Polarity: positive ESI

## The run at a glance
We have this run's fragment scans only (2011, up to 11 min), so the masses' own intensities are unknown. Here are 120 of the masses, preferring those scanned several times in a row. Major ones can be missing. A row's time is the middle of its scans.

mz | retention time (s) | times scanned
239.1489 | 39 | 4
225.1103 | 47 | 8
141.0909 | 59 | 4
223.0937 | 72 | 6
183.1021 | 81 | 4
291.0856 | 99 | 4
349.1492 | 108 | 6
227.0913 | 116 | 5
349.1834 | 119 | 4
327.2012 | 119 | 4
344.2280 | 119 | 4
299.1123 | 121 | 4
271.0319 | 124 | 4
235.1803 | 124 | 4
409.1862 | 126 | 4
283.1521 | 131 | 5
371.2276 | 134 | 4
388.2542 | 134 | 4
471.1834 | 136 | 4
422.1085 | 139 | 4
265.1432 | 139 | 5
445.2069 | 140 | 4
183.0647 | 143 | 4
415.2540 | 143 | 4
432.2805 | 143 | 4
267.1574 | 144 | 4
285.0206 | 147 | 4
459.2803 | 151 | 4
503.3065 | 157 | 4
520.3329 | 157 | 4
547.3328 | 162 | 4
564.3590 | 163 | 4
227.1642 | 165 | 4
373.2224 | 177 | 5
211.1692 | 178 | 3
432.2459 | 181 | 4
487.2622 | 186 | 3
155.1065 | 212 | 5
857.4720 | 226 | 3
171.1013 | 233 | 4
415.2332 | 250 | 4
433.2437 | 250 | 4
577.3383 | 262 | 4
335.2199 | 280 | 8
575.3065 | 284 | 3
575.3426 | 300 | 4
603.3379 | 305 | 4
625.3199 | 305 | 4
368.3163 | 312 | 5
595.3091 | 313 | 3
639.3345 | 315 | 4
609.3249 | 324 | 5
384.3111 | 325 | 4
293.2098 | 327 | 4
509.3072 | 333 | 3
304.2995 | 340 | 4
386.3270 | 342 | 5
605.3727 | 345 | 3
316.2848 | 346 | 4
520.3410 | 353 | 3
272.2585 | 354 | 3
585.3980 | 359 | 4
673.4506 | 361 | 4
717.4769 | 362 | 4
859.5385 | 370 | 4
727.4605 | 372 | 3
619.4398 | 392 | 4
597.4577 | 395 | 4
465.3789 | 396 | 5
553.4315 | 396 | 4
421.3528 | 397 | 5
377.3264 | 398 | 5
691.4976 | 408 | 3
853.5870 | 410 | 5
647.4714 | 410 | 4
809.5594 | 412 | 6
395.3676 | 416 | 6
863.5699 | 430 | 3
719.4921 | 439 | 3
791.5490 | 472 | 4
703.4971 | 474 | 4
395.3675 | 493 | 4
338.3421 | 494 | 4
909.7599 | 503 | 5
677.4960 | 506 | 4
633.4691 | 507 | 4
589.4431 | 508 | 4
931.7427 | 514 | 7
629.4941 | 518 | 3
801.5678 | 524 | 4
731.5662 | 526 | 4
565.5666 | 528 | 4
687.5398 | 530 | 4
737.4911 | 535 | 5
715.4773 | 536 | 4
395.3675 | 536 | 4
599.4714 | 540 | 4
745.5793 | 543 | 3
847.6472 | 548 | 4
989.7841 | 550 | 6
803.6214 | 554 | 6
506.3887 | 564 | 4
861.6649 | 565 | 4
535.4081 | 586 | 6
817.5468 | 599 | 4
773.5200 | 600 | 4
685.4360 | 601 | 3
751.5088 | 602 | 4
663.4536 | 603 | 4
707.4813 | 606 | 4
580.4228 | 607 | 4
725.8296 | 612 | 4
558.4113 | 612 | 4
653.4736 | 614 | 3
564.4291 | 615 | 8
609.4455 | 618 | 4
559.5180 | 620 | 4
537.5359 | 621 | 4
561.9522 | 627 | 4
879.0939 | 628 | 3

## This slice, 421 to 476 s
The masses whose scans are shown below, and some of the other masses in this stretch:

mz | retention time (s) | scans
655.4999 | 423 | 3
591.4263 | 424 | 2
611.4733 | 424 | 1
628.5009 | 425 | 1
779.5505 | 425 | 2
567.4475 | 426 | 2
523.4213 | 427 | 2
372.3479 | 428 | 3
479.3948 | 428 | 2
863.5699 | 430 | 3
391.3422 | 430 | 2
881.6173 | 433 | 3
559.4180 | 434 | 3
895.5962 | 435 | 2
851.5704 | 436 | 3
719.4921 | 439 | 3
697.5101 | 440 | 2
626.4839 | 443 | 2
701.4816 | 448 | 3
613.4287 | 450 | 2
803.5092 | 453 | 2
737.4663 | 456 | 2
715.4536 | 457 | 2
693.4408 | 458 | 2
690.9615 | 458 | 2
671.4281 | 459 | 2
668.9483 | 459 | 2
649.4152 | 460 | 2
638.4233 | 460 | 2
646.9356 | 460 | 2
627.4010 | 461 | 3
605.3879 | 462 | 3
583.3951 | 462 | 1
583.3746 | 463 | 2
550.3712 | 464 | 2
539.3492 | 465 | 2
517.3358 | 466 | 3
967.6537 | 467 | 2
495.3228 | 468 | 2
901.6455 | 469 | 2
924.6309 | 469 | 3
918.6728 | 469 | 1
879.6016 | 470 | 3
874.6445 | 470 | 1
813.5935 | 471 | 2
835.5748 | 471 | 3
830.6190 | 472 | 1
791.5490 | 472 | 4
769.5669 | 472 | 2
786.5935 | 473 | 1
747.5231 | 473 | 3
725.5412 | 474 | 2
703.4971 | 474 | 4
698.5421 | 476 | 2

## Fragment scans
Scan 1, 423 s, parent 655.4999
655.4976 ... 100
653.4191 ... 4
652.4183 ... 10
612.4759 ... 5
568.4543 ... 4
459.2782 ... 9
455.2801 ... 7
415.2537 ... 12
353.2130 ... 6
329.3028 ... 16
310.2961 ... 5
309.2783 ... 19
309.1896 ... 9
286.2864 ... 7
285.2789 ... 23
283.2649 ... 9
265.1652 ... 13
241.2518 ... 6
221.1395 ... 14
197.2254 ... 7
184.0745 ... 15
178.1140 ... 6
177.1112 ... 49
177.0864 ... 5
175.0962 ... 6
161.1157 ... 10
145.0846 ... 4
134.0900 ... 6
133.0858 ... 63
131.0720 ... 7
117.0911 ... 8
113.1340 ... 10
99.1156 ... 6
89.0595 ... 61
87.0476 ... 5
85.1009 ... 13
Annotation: Likely formula C34H70O11 ([M+H]+, ion C34H71O11+). Confidence 0.95. Class: Organooxygen compounds.
Structure candidates for C34H70O11 [M+H]+, most likely first:
- CCCCCCCCCCCCCCOCCOCCOCCOCCOCCOCCOCCOCCOCCOCCO 0.47
- none of these 0.53
Peaks:
- 85.1009: C6H13+
- 89.0595: C4H9O2+
- 117.0911: C6H13O2+
- 133.0858: C6H13O3+
- 145.0846: C7H13O3+
- 175.0962: C8H15O4+
- 177.1112: C8H17O4+
- 197.2254: C14H29+
- 241.2518: C16H33O+
- 265.1652: C12H25O6+
- 285.2789: C18H37O2+
- 309.1896: C14H29O7+
- 309.2783: C20H37O2+
- 329.3028: C20H41O3+
- 415.2537: C18H39O10+
- 459.2782: C20H43O11+
- 655.4976: precursor

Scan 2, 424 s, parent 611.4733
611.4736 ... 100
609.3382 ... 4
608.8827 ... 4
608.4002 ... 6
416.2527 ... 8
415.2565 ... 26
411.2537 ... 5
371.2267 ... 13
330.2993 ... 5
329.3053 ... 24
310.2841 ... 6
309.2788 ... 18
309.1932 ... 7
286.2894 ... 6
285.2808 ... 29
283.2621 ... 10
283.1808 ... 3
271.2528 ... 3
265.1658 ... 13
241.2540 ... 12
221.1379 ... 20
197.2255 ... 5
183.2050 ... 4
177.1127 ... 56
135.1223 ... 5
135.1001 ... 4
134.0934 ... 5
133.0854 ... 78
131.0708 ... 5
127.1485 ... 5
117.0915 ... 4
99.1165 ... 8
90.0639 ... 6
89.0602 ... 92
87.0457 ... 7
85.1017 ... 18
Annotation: [M+H]+ of C32H66O10; a weak lead is CCCCCCCCCCCCCCOCCOCCOCCOCCOCCOCCOCCOCCOCCO or something close to it. Confidence 0.70.
Peaks:
- 85.1017: C6H13+
- 89.0602: C4H9O2+
- 99.1165: C7H15+
- 117.0915: C6H13O2+
- 127.1485: C9H19+
- 131.0708: C6H11O3+
- 133.0854: C6H13O3+
- 177.1127: C8H17O4+
- 197.2255: C14H29+
- 221.1379: C10H21O5+
- 283.2621: C18H35O2+
- 309.2788: C20H37O2+
- 329.3053: C20H41O3+
- 371.2267: C16H35O9+
- 611.4736: precursor

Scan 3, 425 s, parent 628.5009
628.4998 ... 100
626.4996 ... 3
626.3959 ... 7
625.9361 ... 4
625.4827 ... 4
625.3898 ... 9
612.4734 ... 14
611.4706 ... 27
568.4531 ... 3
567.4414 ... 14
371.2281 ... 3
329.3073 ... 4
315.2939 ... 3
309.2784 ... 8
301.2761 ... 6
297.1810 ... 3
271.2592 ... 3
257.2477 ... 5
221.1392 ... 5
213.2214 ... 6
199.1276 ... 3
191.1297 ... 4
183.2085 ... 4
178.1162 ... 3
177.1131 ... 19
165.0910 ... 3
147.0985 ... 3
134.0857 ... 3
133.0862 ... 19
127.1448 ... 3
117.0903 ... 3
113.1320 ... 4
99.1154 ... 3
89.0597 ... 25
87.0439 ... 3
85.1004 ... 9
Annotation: Comes out with scan 2, and the two masses fit one molecule, C32H66O10, as [M+H]+ there and [M+NH4]+ here. That would make the ion C32H70NO10+.
Peaks:
- 85.1004: C6H13+
- 87.0439: C4H7O2+
- 89.0597: C4H9O2+
- 113.1320: C8H17+
- 117.0903: C6H13O2+
- 133.0862: C6H13O3+
- 165.0910: C10H13O2+
- 191.1297: C12H17NO+•
- 213.2214: C14H29O+
- 257.2477: C16H33O2+
- 301.2761: C21H35N+•
- 309.2784: C20H37O2+
- 329.3073: C23H39N+•
- 371.2281: C16H35O9+
- 611.4706: C32H67O10+ loss of NH3
- 628.4998: precursor

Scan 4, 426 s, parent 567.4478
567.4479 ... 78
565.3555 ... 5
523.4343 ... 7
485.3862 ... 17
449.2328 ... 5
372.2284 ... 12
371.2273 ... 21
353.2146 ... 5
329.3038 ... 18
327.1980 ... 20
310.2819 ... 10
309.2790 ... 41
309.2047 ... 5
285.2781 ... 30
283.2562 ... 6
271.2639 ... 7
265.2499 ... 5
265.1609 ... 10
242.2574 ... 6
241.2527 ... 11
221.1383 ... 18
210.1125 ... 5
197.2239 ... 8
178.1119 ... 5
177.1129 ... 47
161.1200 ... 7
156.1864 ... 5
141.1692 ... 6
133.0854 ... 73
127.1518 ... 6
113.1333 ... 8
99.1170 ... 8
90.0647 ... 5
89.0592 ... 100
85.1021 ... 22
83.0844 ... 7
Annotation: Likely formula C30H62O9 ([M+H]+, ion C30H63O9+). Confidence 0.95.
Structure candidates for C30H62O9 [M+H]+, most likely first:
- CCCCCCCCCCCCCCOCCOCCOCCOCCOCCOCCOCCOCCO 0.43
- none of these 0.57
Peaks:
- 83.0844: C6H11+
- 89.0592: C4H9O2+
- 99.1170: C7H15+
- 133.0854: C6H13O3+
- 221.1383: C10H21O5+
- 241.2527: C16H33O+
- 271.2639: C17H35O2+
- 285.2781: C18H37O2+
- 309.2047: C18H29O4+
- 309.2790: C20H37O2+
- 329.3038: C20H41O3+
- 353.2146: C16H33O8+
- 371.2273: C16H35O9+
- 567.4479: precursor

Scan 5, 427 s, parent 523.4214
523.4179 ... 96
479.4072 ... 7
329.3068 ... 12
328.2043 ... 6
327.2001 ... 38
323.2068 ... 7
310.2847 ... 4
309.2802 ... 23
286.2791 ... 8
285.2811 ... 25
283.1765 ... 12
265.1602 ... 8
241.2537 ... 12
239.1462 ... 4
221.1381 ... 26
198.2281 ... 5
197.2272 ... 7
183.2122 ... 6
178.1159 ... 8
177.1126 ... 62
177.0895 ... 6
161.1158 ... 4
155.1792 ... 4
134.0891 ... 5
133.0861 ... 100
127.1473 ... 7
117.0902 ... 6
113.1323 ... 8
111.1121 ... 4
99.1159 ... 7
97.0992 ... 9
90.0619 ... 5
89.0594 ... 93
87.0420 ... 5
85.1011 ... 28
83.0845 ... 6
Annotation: Likely formula C28H58O8 ([M+H]+, ion C28H59O8+). Confidence 0.95. Class: Organooxygen compounds.
Structure candidates for C28H58O8 [M+H]+, most likely first:
- CCCCCCCCCCCCCCOCCOCCOCCOCCOCCOCCOCCO 0.45
- none of these 0.55
Peaks:
- 83.0845: C6H11+
- 85.1011: C6H13+
- 99.1159: C7H15+
- 113.1323: C8H17+
- 117.0902: C6H13O2+
- 127.1473: C9H19+
- 155.1792: C11H23+
- 323.2068: C15H31O7+
- 327.2001: C14H31O8+
- 523.4179: precursor

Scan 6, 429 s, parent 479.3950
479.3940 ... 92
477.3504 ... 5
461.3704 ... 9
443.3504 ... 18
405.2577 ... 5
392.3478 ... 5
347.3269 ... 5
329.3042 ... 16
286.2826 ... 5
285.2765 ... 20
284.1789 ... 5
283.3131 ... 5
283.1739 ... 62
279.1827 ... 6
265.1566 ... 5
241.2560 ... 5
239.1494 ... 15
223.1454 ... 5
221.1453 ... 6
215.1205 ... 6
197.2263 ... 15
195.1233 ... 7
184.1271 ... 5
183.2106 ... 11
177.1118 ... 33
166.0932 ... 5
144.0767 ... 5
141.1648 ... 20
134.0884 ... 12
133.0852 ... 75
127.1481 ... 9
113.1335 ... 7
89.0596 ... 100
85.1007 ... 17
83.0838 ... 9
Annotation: Likely formula C26H54O7 ([M+H]+, ion C26H55O7+). Confidence 0.95.
Structure candidates for C26H54O7 [M+H]+, most likely first:
- 3,6,9,12,15,18-Hexaoxadotriacontan-1-ol, CCCCCCCCCCCCCCOCCOCCOCCOCCOCCOCCO 0.47
- none of these 0.53
Peaks:
- 85.1007: C6H13+
- 127.1481: C9H19+
- 183.2106: C13H27+
- 195.1233: C8H19O5+
- 197.2263: C14H29+
- 239.1494: C10H23O6+
- 283.1739: C12H27O7+
- 329.3042: C20H41O3+
- 479.3940: precursor

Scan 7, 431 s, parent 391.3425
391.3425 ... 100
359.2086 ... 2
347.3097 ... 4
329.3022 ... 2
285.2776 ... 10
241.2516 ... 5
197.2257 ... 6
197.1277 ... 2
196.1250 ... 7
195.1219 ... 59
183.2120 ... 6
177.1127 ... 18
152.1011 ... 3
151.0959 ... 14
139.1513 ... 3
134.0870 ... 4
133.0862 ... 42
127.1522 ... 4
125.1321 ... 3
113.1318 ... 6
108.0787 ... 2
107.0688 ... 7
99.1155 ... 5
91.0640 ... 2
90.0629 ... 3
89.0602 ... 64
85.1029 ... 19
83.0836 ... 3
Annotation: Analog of 3,6,9,12-Tetraoxatetracosan-1-ol (CCCCCCCCCCCCOCCOCCOCCOCCO); mass difference +28.0313, +C2H4. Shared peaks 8, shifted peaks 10. Formula C22H46O5, [M+H]+. Treat the relationship as a lead only.
Peaks:
- 113.1318: C8H17+
- 125.1321: C9H17+
- 151.0959: C6H15O4+
- 195.1219: C8H19O5+
- 197.2257: C14H29+
- 285.2776: C18H37O2+
- 391.3425: precursor

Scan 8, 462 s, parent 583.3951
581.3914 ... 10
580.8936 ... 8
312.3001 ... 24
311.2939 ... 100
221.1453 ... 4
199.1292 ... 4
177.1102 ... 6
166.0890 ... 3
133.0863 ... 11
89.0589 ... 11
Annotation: Fragments with one fitting formula: 133.0863 C6H13O3+, 89.0589 C4H9O2+.

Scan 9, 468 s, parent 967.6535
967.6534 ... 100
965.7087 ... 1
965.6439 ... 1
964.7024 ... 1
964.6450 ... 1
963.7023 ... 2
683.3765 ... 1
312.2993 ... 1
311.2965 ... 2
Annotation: Ion formula probably C48H96NaO17+. This ion alone may not settle the call.

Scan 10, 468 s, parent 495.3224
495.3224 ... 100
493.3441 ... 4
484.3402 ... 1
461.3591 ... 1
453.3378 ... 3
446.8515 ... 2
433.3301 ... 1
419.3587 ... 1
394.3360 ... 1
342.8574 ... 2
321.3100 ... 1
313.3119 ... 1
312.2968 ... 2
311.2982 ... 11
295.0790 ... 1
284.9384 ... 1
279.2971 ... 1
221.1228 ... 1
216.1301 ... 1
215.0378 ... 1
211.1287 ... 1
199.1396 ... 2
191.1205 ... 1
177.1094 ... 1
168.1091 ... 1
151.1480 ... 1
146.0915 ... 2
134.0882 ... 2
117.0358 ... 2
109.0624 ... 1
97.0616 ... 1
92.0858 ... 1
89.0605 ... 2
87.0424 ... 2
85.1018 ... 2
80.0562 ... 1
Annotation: Fragments with one fitting formula: 151.1480 C11H19+, 146.0915 C5H12N3O2+, 85.1018 C6H13+.

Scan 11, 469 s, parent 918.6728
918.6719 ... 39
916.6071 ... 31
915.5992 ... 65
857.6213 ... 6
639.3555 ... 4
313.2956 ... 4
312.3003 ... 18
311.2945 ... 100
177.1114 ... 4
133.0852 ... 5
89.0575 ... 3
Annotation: Ion formula probably C46H96NO16+.

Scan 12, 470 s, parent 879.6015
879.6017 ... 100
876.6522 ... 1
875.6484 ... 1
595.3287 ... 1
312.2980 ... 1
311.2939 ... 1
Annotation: Ion formula probably C44H88NaO15+. This ion alone may not settle the call.

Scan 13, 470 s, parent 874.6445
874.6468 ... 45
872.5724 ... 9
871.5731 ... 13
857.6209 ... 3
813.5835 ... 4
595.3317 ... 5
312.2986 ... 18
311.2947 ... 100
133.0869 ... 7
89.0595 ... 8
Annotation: Ion formula probably C44H92NO15+. Confidence 0.61.
Structure candidates for C44H88O15 [M+NH4]+, most likely first:
- CCCCCCCCCCCCCCCCCC(=O)OCCOCCOCCOCCOCCOCCOCCOCCOCCOCCOCCOCCOCCO (in silico) 0.19
- none of these 0.81
Peaks:
- 89.0595: C4H9O2+
- 311.2947: C20H39O2+
- 874.6468: precursor

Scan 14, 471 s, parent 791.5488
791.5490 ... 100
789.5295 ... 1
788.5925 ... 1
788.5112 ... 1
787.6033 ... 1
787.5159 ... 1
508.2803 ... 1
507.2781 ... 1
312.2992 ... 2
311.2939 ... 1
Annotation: Composition C40H80NaO13+; not identified further. This ion alone may not settle the call.

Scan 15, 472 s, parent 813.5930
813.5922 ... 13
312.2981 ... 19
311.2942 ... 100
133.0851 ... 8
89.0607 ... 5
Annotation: [M+H]+ of C42H84O14; a weak lead is CCCCCCCCCCCCCCCCCC(=O)OCCOCCOCCOCCOCCOCCOCCOCCOCCOCCOCCOCCO or something close to it. Confidence 0.68.
Peaks:
- 133.0851: C6H13O3+
- 311.2942: C20H39O2+
- 813.5922: precursor

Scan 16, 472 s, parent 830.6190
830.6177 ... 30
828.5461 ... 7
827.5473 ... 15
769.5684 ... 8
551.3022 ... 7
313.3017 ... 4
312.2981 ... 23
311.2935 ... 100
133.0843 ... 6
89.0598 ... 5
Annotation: Elutes with scan 15, and together they fit one molecule, C42H84O14, as [M+H]+ there and [M+NH4]+ here. [M+NH4]+ of C42H84O14; a weak lead is CCCCCCCCCCCCCCCCCC(=O)OCCOCCOCCOCCOCCOCCOCCOCCOCCOCCOCCOCCO or something close to it. Confidence 0.53. Class: Fatty Acyls.
Peaks:
- 89.0598: C4H9O2+
- 311.2935: C20H39O2+
- 769.5684: C40H81O13+ loss of C2H7NO
- 830.6177: precursor

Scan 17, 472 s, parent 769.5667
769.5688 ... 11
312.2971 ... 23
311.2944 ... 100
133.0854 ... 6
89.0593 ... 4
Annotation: [M+H]+ of C40H80O13; a weak lead is CCCCCCCCCCCCCCCCCC(=O)OCCOCCOCCOCCOCCOCCOCCOCCOCCOCCOCCO or something close to it. Confidence 0.66.
Peaks:
- 89.0593: C4H9O2+
- 133.0854: C6H13O3+
- 311.2944: C20H39O2+
- 769.5688: precursor

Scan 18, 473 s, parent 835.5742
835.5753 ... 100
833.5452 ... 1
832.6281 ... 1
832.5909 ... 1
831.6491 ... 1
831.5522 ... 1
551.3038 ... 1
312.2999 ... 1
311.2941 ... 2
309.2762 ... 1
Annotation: Elutes with scan 15, and the two masses fit one molecule, C42H84O14, as [M+H]+ there and [M+Na]+ here. The ion is then C42H84NaO14+.

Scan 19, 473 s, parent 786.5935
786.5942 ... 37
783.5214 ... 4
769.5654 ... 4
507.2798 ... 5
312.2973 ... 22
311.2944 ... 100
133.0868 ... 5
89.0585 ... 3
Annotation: Appears at about the same time as scan 17, and the two masses fit one molecule, C40H80O13, as [M+H]+ there and [M+NH4]+ here. That would make the ion C40H84NO13+.
Peaks:
- 311.2944: C20H39O2+
- 769.5654: C40H81O13+ loss of NH3
- 786.5942: precursor

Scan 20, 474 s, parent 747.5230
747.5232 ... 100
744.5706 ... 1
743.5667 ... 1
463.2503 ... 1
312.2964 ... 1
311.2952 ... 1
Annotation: [M+Na]+ of C38H76O12; a weak lead is CCCCCCCCCCCCCCCCCC(=O)OCCOCCOCCOCCOCCOCCOCCOCCOCCOCCO or something close to it.

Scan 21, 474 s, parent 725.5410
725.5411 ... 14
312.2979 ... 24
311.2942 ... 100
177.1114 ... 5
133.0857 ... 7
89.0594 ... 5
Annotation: Appears at about the same time as scan 20, and together they fit one molecule, C38H76O12, as [M+Na]+ there and [M+H]+ here. [M+H]+ of C38H76O12; a weak lead is CCCCCCCCCCCCCCCCCC(=O)OCCOCCOCCOCCOCCOCCOCCOCCOCCOCCO or something close to it. Confidence 0.58.
Peaks:
- 89.0594: C4H9O2+
- 133.0857: C6H13O3+
- 177.1114: C8H17O4+
- 311.2942: C20H39O2+
- 725.5411: precursor

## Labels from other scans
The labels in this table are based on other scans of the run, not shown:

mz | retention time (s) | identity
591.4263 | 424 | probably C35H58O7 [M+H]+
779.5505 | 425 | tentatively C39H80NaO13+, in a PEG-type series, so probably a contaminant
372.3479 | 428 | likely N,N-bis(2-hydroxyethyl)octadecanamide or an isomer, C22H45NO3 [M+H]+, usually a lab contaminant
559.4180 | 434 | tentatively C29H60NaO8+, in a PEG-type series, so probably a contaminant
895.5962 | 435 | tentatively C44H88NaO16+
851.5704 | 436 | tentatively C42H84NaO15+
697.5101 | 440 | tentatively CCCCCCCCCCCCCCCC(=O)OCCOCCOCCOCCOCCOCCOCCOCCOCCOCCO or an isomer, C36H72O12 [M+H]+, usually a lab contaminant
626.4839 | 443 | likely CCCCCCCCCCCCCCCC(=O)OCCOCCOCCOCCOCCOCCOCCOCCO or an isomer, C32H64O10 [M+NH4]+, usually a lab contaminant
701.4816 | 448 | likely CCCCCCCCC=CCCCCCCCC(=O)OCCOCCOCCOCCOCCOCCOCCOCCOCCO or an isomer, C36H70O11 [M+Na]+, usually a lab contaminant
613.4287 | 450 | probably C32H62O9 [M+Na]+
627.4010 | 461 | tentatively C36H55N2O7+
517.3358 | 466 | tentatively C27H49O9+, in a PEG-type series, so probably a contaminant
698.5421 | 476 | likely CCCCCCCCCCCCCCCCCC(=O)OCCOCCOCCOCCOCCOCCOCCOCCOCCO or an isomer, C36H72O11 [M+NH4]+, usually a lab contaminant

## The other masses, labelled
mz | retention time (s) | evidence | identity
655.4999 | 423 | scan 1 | probably C34H70O11 [M+H]+, in a PEG-type series, so probably a contaminant
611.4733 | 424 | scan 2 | tentatively CCCCCCCCCCCCCCOCCOCCOCCOCCOCCOCCOCCOCCOCCO or an isomer, C32H66O10 [M+H]+, usually a lab contaminant
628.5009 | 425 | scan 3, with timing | probably [M+NH4]+ of the molecule that gives 611.4733 (tentatively CCCCCCCCCCCCCCOCCOCCOCCOCCOCCOCCOCCOCCOCCO or an isomer), usually a lab contaminant
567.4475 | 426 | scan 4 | probably C30H62O9 [M+H]+, in a PEG-type series, so probably a contaminant
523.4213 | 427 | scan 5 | probably C28H58O8 [M+H]+, in a PEG-type series, so probably a contaminant
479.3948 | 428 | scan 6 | probably C26H54O7 [M+H]+, in a PEG-type series, so probably a contaminant
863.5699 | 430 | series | probably an ethoxylated polymer, in a series 44.026 Da apart in neutral mass
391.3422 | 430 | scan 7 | probably C22H46O5 [M+H]+, in a PEG-type series, so probably a contaminant
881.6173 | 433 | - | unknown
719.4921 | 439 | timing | probably [M+Na]+ of the molecule that gives 697.5101 (C36H72O12), usually a lab contaminant
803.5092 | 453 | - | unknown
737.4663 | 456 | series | probably an ethoxylated polymer, in a series 44.026 Da apart in neutral mass
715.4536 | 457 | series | probably an ethoxylated polymer, in a series 44.026 Da apart in neutral mass
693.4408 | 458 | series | probably an ethoxylated polymer, in a series 44.026 Da apart in neutral mass
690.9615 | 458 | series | probably an ethoxylated polymer, in a series 44.026 Da apart in neutral mass
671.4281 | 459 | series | probably an ethoxylated polymer, in a series 44.026 Da apart in neutral mass
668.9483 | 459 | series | probably an ethoxylated polymer, in a series 44.026 Da apart in neutral mass
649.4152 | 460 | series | probably an ethoxylated polymer, in a series 44.026 Da apart in neutral mass
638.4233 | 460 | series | probably an ethoxylated polymer, in a series 44.026 Da apart in neutral mass
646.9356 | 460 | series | probably an ethoxylated polymer, in a series 44.026 Da apart in neutral mass
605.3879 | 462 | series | probably an ethoxylated polymer, in a series 44.026 Da apart in neutral mass
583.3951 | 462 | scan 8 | unknown
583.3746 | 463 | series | probably an ethoxylated polymer, in a series 44.026 Da apart in neutral mass
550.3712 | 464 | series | probably an ethoxylated polymer, in a series 44.026 Da apart in neutral mass
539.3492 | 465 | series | probably an ethoxylated polymer, in a series 44.026 Da apart in neutral mass
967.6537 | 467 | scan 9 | tentatively C48H96NaO17+
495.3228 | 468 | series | probably an ethoxylated polymer, in a series 44.026 Da apart in neutral mass
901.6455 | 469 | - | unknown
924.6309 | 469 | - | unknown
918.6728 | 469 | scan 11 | tentatively C46H96NO16+
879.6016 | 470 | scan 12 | tentatively C44H88NaO15+
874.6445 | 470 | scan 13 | tentatively C44H92NO15+
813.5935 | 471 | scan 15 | tentatively CCCCCCCCCCCCCCCCCC(=O)OCCOCCOCCOCCOCCOCCOCCOCCOCCOCCOCCOCCO or an isomer, C42H84O14 [M+H]+, usually a lab contaminant
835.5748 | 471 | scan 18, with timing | probably [M+Na]+ of the molecule that gives 813.5935 (C42H84O14), usually a lab contaminant
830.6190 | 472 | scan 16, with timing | probably [M+NH4]+ of the molecule that gives 813.5935 (C42H84O14), usually a lab contaminant
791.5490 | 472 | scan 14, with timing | probably [M+Na]+ of the molecule that gives 769.5669 (C40H80O13), usually a lab contaminant
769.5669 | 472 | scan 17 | tentatively CCCCCCCCCCCCCCCCCC(=O)OCCOCCOCCOCCOCCOCCOCCOCCOCCOCCOCCO or an isomer, C40H80O13 [M+H]+, usually a lab contaminant
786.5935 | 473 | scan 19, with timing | probably [M+NH4]+ of the molecule that gives 769.5669 (C40H80O13), usually a lab contaminant
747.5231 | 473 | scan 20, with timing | probably [M+Na]+ of the molecule that gives 725.5412 (C38H76O12), usually a lab contaminant
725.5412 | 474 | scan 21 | tentatively CCCCCCCCCCCCCCCCCC(=O)OCCOCCOCCOCCOCCOCCOCCOCCOCCOCCO or an isomer, C38H76O12 [M+H]+, usually a lab contaminant
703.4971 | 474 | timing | probably [M+Na]+ of the molecule that gives 698.5421 (C36H72O11), usually a lab contaminant

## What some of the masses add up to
- At 424 s, 2 masses probably come from one molecule, tentatively CCCCCCCCCCCCCCOCCOCCOCCOCCOCCOCCOCCOCCOCCO or an isomer (C32H66O10), usually a lab contaminant: 611.4733 [M+H]+ and 628.5009 [M+NH4]+.
- At 440 s, 2 masses probably come from one molecule, tentatively CCCCCCCCCCCCCCCC(=O)OCCOCCOCCOCCOCCOCCOCCOCCOCCOCCO or an isomer (C36H72O12), usually a lab contaminant: 697.5101 [M+H]+ and 719.4921 [M+Na]+.
- At 471 s, 3 masses probably come from one molecule, tentatively CCCCCCCCCCCCCCCCCC(=O)OCCOCCOCCOCCOCCOCCOCCOCCOCCOCCOCCOCCO or an isomer (C42H84O14), usually a lab contaminant: 813.5935 [M+H]+, 835.5748 [M+Na]+ and 830.6190 [M+NH4]+.
- At 472 s, 3 masses probably come from one molecule, tentatively CCCCCCCCCCCCCCCCCC(=O)OCCOCCOCCOCCOCCOCCOCCOCCOCCOCCOCCO or an isomer (C40H80O13), usually a lab contaminant: 769.5669 [M+H]+, 791.5490 [M+Na]+ and 786.5935 [M+NH4]+.
- At 474 s, 2 masses probably come from one molecule, tentatively CCCCCCCCCCCCCCCCCC(=O)OCCOCCOCCOCCOCCOCCOCCOCCOCCOCCO or an isomer (C38H76O12), usually a lab contaminant: 725.5412 [M+H]+ and 747.5231 [M+Na]+.
- At 476 s, 2 masses probably come from one molecule, likely CCCCCCCCCCCCCCCCCC(=O)OCCOCCOCCOCCOCCOCCOCCOCCOCCO or an isomer (C36H72O11), usually a lab contaminant: 698.5421 [M+NH4]+ and 703.4971 [M+Na]+.